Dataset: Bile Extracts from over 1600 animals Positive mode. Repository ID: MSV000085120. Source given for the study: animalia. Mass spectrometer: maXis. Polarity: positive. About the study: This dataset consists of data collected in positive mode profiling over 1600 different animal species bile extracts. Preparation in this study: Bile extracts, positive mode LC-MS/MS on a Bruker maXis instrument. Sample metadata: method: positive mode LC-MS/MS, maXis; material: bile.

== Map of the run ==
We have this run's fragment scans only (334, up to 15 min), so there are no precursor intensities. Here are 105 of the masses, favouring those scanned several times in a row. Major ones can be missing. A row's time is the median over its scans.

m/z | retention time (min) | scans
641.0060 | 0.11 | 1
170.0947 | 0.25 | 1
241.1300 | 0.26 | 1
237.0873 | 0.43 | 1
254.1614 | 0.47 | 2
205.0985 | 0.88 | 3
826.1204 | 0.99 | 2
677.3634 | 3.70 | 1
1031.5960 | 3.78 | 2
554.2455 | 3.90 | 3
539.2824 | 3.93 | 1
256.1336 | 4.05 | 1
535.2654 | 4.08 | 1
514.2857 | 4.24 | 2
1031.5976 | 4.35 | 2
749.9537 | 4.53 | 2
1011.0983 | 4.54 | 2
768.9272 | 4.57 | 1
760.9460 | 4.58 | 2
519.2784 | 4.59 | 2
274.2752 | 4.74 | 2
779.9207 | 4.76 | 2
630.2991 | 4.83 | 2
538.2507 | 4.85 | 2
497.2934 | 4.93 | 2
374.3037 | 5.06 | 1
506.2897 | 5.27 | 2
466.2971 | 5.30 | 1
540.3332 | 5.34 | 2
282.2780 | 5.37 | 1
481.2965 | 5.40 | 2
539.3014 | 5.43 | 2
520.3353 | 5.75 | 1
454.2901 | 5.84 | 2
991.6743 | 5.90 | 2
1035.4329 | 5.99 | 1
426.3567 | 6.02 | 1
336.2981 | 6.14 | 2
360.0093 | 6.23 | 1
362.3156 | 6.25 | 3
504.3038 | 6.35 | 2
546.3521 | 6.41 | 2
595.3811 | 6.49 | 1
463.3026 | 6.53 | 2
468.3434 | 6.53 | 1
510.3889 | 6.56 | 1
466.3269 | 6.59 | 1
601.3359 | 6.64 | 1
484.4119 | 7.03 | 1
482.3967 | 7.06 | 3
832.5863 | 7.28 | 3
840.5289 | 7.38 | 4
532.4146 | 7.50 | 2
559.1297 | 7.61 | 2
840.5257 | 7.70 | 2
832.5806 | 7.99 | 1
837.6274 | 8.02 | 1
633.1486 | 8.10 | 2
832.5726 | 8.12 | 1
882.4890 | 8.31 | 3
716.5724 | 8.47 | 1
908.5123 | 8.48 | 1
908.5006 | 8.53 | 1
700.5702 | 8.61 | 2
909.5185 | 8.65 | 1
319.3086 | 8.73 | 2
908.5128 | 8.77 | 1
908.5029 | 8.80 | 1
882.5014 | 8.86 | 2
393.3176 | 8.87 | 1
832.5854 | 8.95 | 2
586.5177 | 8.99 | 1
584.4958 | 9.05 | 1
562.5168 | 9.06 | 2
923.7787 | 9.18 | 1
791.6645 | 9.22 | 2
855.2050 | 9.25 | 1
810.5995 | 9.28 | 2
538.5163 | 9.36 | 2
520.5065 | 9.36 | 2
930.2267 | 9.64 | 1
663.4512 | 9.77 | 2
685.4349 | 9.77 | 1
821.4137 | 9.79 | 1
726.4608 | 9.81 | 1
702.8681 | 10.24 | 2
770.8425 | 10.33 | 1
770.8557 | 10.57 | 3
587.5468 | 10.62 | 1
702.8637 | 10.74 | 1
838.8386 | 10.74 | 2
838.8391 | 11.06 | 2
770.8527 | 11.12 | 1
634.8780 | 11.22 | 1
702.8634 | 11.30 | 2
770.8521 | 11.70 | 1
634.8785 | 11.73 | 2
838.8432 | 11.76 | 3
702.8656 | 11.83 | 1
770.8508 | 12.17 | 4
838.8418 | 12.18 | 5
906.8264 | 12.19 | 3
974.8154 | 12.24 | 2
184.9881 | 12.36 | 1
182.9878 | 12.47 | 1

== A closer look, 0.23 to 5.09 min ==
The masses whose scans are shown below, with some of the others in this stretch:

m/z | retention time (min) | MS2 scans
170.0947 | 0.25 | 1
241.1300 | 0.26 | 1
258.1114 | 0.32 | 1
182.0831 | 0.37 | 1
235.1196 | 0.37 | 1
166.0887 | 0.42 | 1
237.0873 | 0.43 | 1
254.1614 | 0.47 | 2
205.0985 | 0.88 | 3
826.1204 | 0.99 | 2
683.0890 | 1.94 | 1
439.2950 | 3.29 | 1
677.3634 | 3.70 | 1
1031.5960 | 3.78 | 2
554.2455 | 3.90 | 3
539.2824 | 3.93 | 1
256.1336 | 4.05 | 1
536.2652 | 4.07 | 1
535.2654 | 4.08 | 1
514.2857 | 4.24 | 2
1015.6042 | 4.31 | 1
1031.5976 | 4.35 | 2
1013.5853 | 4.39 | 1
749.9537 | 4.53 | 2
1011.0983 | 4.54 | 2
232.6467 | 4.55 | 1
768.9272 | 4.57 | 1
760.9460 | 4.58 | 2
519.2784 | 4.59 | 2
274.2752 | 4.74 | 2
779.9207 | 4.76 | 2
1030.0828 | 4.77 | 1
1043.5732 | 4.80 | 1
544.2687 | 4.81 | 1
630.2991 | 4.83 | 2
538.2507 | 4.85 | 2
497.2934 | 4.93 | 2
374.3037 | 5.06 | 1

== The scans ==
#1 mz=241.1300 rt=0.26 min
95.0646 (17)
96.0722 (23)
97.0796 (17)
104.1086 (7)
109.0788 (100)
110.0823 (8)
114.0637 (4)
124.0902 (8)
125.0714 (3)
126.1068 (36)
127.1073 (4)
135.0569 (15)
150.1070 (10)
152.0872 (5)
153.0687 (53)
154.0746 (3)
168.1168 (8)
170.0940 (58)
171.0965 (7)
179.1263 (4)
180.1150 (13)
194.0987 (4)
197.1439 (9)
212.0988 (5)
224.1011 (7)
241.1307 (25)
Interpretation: Composition C10H17N4O3+; not identified further. This scan alone may not settle the call. Some main peaks are unassigned, so the spectrum may be mixed.

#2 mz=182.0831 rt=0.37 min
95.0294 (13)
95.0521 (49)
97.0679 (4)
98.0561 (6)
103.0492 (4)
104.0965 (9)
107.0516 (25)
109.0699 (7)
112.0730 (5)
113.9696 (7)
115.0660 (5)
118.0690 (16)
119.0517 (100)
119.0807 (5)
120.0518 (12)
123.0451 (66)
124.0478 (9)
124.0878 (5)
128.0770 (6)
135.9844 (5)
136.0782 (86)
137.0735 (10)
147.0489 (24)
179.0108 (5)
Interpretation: Best ion formula, uncertain: C9H12NO3+. This scan alone may not settle the call. Some main peaks are unassigned, so the spectrum may be mixed.

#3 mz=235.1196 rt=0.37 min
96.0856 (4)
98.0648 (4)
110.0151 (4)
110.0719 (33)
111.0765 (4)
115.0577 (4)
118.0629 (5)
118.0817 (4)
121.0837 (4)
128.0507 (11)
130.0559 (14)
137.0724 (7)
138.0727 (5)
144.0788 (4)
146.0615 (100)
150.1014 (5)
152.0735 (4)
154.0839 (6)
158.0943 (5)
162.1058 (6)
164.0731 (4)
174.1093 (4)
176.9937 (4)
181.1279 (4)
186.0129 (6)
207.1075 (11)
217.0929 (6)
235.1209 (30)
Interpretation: [M+H]+ of C11H14N4O2; best candidate, uncertain: Cyclo(his-pro), O=C1C(Cc2cnc[nH]2)N=C(O)C2CCCN12. This scan alone may not settle the call.
Ranked candidates for C11H14N4O2 [M+H]+:
  Cyclo(his-pro), O=C1C(Cc2cnc[nH]2)N=C(O)C2CCCN12: 0.64
  other: 0.36
Peaks:
  m/z 110.0719 C5H8N3+
  m/z 128.0507 C9H6N+
  m/z 137.0724 C7H9N2O+ loss of C4H6N2O
  m/z 144.0788 C10H10N+ loss of CH5N3O2
  m/z 146.0615 C9H8NO+ loss of C2H7N3O
  m/z 150.1014 C8H12N3+ loss of C3H3NO2
  m/z 235.1209 C11H15N4O2+ (precursor)

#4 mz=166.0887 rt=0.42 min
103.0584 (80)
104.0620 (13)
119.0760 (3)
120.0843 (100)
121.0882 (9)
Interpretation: Losses from the precursor: CH2O2 to 120.0843. Formula candidates: C6H16NO2S+ 0.66. The first would be C6H15NO2S as [M+H]+. Assuming C6H16NO2S+: assigned ions: 120.0843 C5H14NS+, 103.0584 C5H11S+. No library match.

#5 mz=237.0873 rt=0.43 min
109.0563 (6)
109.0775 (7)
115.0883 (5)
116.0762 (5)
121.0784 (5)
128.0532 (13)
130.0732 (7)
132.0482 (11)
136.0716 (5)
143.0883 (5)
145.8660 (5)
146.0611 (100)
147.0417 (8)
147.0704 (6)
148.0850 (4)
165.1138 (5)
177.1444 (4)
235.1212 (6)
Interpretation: Best ion formula, uncertain: C11H13N2O4+. This scan alone may not settle the call.
Ranked candidates for C11H12N2O4 [M+H]+:
  3-(3-hydroxy-2-oxo-2,3-dihydro-1H-indol-3-yl)-alanine, NC(CC1(O)C(=O)Nc2ccccc21)C(=O)O: 0.17
  Formylkynurenine, NC(CC(=O)c1ccccc1NC=O)C(=O)O: 0.09
  other: 0.74
Peaks:
  m/z 109.0775 C6H9N2+
  m/z 146.0611 C9H8NO+ loss of C2H5NO3

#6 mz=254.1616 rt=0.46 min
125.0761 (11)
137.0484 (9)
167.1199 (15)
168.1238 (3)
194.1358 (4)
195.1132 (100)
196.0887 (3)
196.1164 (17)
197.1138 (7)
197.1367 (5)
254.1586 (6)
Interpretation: Tentatively Verpacamide A, NC(N)=NCCCC1NC(=O)C2CCCN2C1=O or a related isomer (C11H19N5O2, [M+H]+). This scan alone may not settle the call.
Peaks:
  m/z 195.1132 C10H15N2O2+ loss of CH5N3
  m/z 254.1586 C11H20N5O2+ (precursor)

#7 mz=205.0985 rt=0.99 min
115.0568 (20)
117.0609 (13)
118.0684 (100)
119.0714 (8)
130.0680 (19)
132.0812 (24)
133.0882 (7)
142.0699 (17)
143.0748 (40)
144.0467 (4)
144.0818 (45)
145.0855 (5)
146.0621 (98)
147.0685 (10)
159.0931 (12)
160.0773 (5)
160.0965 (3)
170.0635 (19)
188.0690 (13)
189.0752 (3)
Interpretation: Best ion formula, uncertain: C11H13N2O2+. This scan alone may not settle the call. Some main peaks are unassigned, so the spectrum may be mixed.

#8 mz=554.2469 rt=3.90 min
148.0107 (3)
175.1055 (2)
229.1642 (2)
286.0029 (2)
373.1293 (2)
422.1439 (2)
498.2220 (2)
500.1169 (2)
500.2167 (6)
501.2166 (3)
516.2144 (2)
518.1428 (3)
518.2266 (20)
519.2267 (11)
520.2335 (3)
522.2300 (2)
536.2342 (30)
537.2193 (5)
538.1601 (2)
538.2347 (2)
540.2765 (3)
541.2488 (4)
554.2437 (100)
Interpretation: Losses from the precursor: NH3 to 537.2193, H2O to 536.2342, 2 H2O to 518.2266, 3 H2O to 500.2167. Formula: undetermined. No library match.

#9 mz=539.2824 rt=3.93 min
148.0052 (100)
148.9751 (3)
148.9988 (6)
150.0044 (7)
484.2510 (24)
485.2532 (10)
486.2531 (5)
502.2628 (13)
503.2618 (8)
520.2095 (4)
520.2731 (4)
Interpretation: Likely Taurocholic acid, CC(CCC(=O)NCCS(=O)(=O)O)C1CCC2C3C(O)CC4CC(O)CCC4(C)C3CC(O)C12C or a close isomer (C26H45NO7S, [M+Na]+). What was isolated is the M+1 isotope of that ion.

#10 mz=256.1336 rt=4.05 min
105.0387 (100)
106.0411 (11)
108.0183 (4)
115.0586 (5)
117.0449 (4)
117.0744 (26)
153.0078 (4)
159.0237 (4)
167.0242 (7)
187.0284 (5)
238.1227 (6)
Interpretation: Best ion formula, uncertain: C16H18NO2+. This scan alone may not settle the call. Some main peaks are unassigned, so the spectrum may be mixed.

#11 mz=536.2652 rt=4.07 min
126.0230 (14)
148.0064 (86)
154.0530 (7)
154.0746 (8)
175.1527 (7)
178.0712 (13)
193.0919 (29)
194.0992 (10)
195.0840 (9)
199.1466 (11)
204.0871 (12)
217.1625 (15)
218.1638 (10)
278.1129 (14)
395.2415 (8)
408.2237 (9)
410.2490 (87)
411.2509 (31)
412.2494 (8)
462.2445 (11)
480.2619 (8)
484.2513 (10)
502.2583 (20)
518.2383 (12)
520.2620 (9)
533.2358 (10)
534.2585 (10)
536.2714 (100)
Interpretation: Best ion formula, uncertain: C26H43NNaO7S+. Class: Steroids and steroid derivatives.
Peaks:
  m/z 126.0230 C2H8NO3S+
  m/z 148.0064 C4H6NO3S+
  m/z 154.0530 C4H12NO3S+
  m/z 175.1527 C10H23S+
  m/z 178.0712 C6H12NO5+
  m/z 204.0871 C8H14NO5+
  m/z 217.1625 C12H25OS+
  m/z 408.2237 C22H34NO4S+

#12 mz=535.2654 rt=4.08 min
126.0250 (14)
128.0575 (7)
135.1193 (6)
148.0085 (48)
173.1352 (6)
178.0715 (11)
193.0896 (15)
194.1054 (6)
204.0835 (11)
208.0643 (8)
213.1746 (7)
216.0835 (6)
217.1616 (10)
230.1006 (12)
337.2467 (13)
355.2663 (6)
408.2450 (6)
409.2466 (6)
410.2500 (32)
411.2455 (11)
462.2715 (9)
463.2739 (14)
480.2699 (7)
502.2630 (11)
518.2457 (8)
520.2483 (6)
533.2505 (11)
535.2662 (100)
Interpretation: Best ion formula, uncertain: C27H44NaO7S+. Another ion of the same compound would help confirm this.
Peaks:
  m/z 173.1352 C10H21S+
  m/z 193.0896 C8H17O3S+
  m/z 217.1616 C12H25OS+
  m/z 337.2467 C22H34NaO+
  m/z 411.2455 C24H36NaO4+
  m/z 535.2662 C27H44NaO7S+ (precursor)

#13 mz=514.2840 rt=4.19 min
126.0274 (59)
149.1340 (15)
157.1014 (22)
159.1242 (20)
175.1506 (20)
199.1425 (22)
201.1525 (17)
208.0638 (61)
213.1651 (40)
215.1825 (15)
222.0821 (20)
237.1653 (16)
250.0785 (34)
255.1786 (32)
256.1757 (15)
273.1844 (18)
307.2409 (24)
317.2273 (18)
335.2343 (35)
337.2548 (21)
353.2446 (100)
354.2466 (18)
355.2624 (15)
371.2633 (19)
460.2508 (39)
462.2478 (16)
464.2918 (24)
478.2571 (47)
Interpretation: Likely formula C26H43NO7S ([M+H]+, ion C26H44NO7S+).
Ranked candidates for C26H43NO7S [M+H]+:
  7-oxo-taurodeoxycholate, CC(CCC(=O)NCCS(=O)(=O)O)C1CCC2C3C(=O)CC4CC(O)CCC4(C)C3CC(O)C12C: 0.08
  CC(CCC(=O)NCCS(=O)(=O)O)C1CCC2C3C(=O)C(O)C4CC(O)CCC4(C)C3CCC12C (in silico): 0.06
  other: 0.86
Peaks:
  m/z 149.1340 C11H17+
  m/z 157.1014 C12H13+
  m/z 175.1506 C10H23S+
  m/z 208.0638 C7H14NO4S+
  m/z 215.1825 C13H27S+
  m/z 255.1786 C15H27OS+
  m/z 273.1844 C18H25O2+
  m/z 307.2409 C23H31+
  m/z 335.2343 C24H31O+
  m/z 353.2446 C24H33O2+
  m/z 371.2633 C21H39O3S+
  m/z 460.2508 C26H38NO4S+ loss of 3 H2O
  m/z 462.2478 C22H40NO7S+ loss of C4H4
  m/z 478.2571 C26H40NO5S+ loss of 2 H2O

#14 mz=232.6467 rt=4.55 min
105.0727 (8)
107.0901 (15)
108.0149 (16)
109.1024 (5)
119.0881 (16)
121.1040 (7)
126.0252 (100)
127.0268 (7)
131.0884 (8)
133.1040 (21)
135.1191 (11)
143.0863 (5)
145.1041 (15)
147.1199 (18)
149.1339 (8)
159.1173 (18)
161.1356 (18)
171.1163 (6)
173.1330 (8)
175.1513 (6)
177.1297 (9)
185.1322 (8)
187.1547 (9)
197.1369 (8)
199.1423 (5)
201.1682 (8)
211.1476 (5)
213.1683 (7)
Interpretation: Formula: undetermined. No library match.

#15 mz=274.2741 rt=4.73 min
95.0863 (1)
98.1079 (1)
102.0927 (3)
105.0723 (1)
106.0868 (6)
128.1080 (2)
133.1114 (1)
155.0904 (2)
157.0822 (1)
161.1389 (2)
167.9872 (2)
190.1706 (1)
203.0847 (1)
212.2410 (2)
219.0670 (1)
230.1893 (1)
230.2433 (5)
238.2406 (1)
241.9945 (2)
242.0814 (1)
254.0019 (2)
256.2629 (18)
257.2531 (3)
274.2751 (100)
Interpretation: Likely formula C16H35NO2 ([M+H]+, ion C16H36NO2+).
Ranked candidates:
  Palmitic acid, CCCCCCCCCCCCCCCC(=O)O as [M+NH4]+: 0.12
  Lauryldiethanolamine, CCCCCCCCCCCCN(CCO)CCO as [M+H]+: 0.09
  other: 0.79
Peaks:
  m/z 95.0863 C7H11+
  m/z 102.0927 C5H12NO+
  m/z 106.0868 C4H12NO2+
  m/z 128.1080 C7H14NO+
  m/z 256.2629 C16H34NO+ loss of H2O
  m/z 274.2751 C16H36NO2+ (precursor)

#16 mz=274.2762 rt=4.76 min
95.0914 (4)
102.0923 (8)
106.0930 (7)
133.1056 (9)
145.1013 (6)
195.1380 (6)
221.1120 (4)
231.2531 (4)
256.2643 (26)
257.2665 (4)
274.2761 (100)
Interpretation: Composition C16H36NO2+; not identified further.

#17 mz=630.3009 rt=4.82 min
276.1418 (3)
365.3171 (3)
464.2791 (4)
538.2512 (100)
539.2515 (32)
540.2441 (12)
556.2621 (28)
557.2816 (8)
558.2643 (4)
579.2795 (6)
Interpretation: Formula candidates: C30H49NO11P+ 0.12. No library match.

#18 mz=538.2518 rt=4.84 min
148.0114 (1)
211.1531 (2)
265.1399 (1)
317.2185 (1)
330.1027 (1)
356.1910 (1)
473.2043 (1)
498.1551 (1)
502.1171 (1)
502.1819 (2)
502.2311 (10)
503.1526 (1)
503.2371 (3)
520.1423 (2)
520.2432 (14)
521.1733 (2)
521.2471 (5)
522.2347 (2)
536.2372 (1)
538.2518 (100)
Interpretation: Losses from the precursor: H2O to 520.2432, 2 H2O to 502.2311. Formula: undetermined. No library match.

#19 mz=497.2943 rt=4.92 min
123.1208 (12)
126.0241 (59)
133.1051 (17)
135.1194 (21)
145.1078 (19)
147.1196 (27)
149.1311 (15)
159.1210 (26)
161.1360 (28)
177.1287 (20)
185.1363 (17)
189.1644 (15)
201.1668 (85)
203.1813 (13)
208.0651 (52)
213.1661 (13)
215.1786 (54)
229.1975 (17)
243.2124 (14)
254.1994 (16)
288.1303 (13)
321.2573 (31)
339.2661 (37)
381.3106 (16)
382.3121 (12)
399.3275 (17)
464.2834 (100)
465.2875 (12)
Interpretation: Best ion formula, uncertain: C27H45O6S+. This scan alone may not settle the call.
Peaks:
  m/z 133.1051 C7H17S+
  m/z 147.1196 C8H19S+
  m/z 149.1311 C11H17+
  m/z 159.1210 C9H19S+
  m/z 161.1360 C9H21S+
  m/z 185.1363 C11H21S+
  m/z 189.1644 C14H21+
  m/z 201.1668 C12H25S+
  m/z 213.1661 C13H25S+
  m/z 215.1786 C16H23+
  m/z 229.1975 C14H29S+
  m/z 339.2661 C24H35O+
  m/z 399.3275 C27H43O2+ loss of H2O4S

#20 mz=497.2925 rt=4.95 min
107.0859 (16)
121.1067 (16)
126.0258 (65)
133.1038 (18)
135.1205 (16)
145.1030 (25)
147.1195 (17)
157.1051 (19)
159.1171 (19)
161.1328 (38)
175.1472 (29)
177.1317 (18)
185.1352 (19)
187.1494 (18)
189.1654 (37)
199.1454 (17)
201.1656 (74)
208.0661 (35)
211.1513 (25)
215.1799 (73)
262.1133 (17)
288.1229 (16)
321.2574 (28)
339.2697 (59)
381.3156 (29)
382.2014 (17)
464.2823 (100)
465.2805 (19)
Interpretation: Composition C27H45O6S+; not identified further. This scan alone may not settle the call.
Peaks:
  m/z 107.0859 C8H11+
  m/z 133.1038 C7H17S+
  m/z 145.1030 C8H17S+
  m/z 147.1195 C8H19S+
  m/z 157.1051 C9H17S+
  m/z 159.1171 C12H15+
  m/z 161.1328 C12H17+
  m/z 175.1472 C13H19+
  m/z 177.1317 C9H21OS+
  m/z 185.1352 C11H21S+
  m/z 199.1454 C15H19+
  m/z 211.1513 C13H23S+
  m/z 381.3156 C24H45OS+

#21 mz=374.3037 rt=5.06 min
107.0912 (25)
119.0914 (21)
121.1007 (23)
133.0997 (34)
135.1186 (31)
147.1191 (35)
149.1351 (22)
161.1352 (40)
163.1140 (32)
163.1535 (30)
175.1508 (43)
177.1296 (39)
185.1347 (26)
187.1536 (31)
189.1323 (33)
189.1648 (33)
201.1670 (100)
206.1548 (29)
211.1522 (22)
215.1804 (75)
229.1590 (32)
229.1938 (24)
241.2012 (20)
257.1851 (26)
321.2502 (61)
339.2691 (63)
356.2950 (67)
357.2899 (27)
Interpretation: Composition C24H40NO2+; not identified further. This scan alone may not settle the call. Some main peaks are unassigned, so the spectrum may be mixed.

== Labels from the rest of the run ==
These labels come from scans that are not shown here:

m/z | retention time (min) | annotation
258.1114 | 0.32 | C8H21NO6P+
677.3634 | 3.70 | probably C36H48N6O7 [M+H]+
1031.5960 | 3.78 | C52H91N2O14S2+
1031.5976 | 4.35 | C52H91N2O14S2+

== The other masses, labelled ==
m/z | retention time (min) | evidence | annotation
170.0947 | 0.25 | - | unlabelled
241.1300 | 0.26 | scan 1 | probably C10H17N4O3+ (the spectrum may be mixed)
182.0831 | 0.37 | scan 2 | tentatively C9H12NO3+ (the spectrum may be mixed)
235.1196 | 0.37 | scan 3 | tentatively Cyclo(his-pro), C11H14N4O2 [M+H]+
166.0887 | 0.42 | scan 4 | unlabelled
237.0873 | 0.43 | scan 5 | tentatively C11H13N2O4+
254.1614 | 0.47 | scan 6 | tentatively Verpacamide A or an isomer, C11H19N5O2 [M+H]+
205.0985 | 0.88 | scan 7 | tentatively C11H13N2O2+ (the spectrum may be mixed)
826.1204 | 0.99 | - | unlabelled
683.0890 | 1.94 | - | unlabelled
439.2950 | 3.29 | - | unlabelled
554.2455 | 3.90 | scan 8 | unlabelled
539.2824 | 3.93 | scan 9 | perhaps an isotope peak of C26H45NNaO7S+
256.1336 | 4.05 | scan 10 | tentatively C16H18NO2+ (the spectrum may be mixed)
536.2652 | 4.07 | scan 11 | tentatively C26H43NNaO7S+
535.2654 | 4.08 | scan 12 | tentatively C27H44NaO7S+
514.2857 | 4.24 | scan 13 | probably C26H43NO7S [M+H]+
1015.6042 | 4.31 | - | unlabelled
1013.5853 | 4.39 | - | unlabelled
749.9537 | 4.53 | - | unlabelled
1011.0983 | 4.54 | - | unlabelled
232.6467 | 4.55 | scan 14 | unlabelled
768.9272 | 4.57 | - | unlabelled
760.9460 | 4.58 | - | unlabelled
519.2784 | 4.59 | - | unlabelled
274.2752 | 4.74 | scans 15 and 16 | probably C16H35NO2 [M+H]+
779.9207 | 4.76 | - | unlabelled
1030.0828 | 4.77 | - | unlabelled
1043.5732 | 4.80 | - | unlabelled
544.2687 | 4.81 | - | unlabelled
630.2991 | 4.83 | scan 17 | unlabelled
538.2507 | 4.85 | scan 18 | unlabelled
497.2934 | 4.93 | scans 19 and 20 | tentatively C27H45O6S+
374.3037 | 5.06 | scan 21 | probably C24H40NO2+ (the spectrum may be mixed)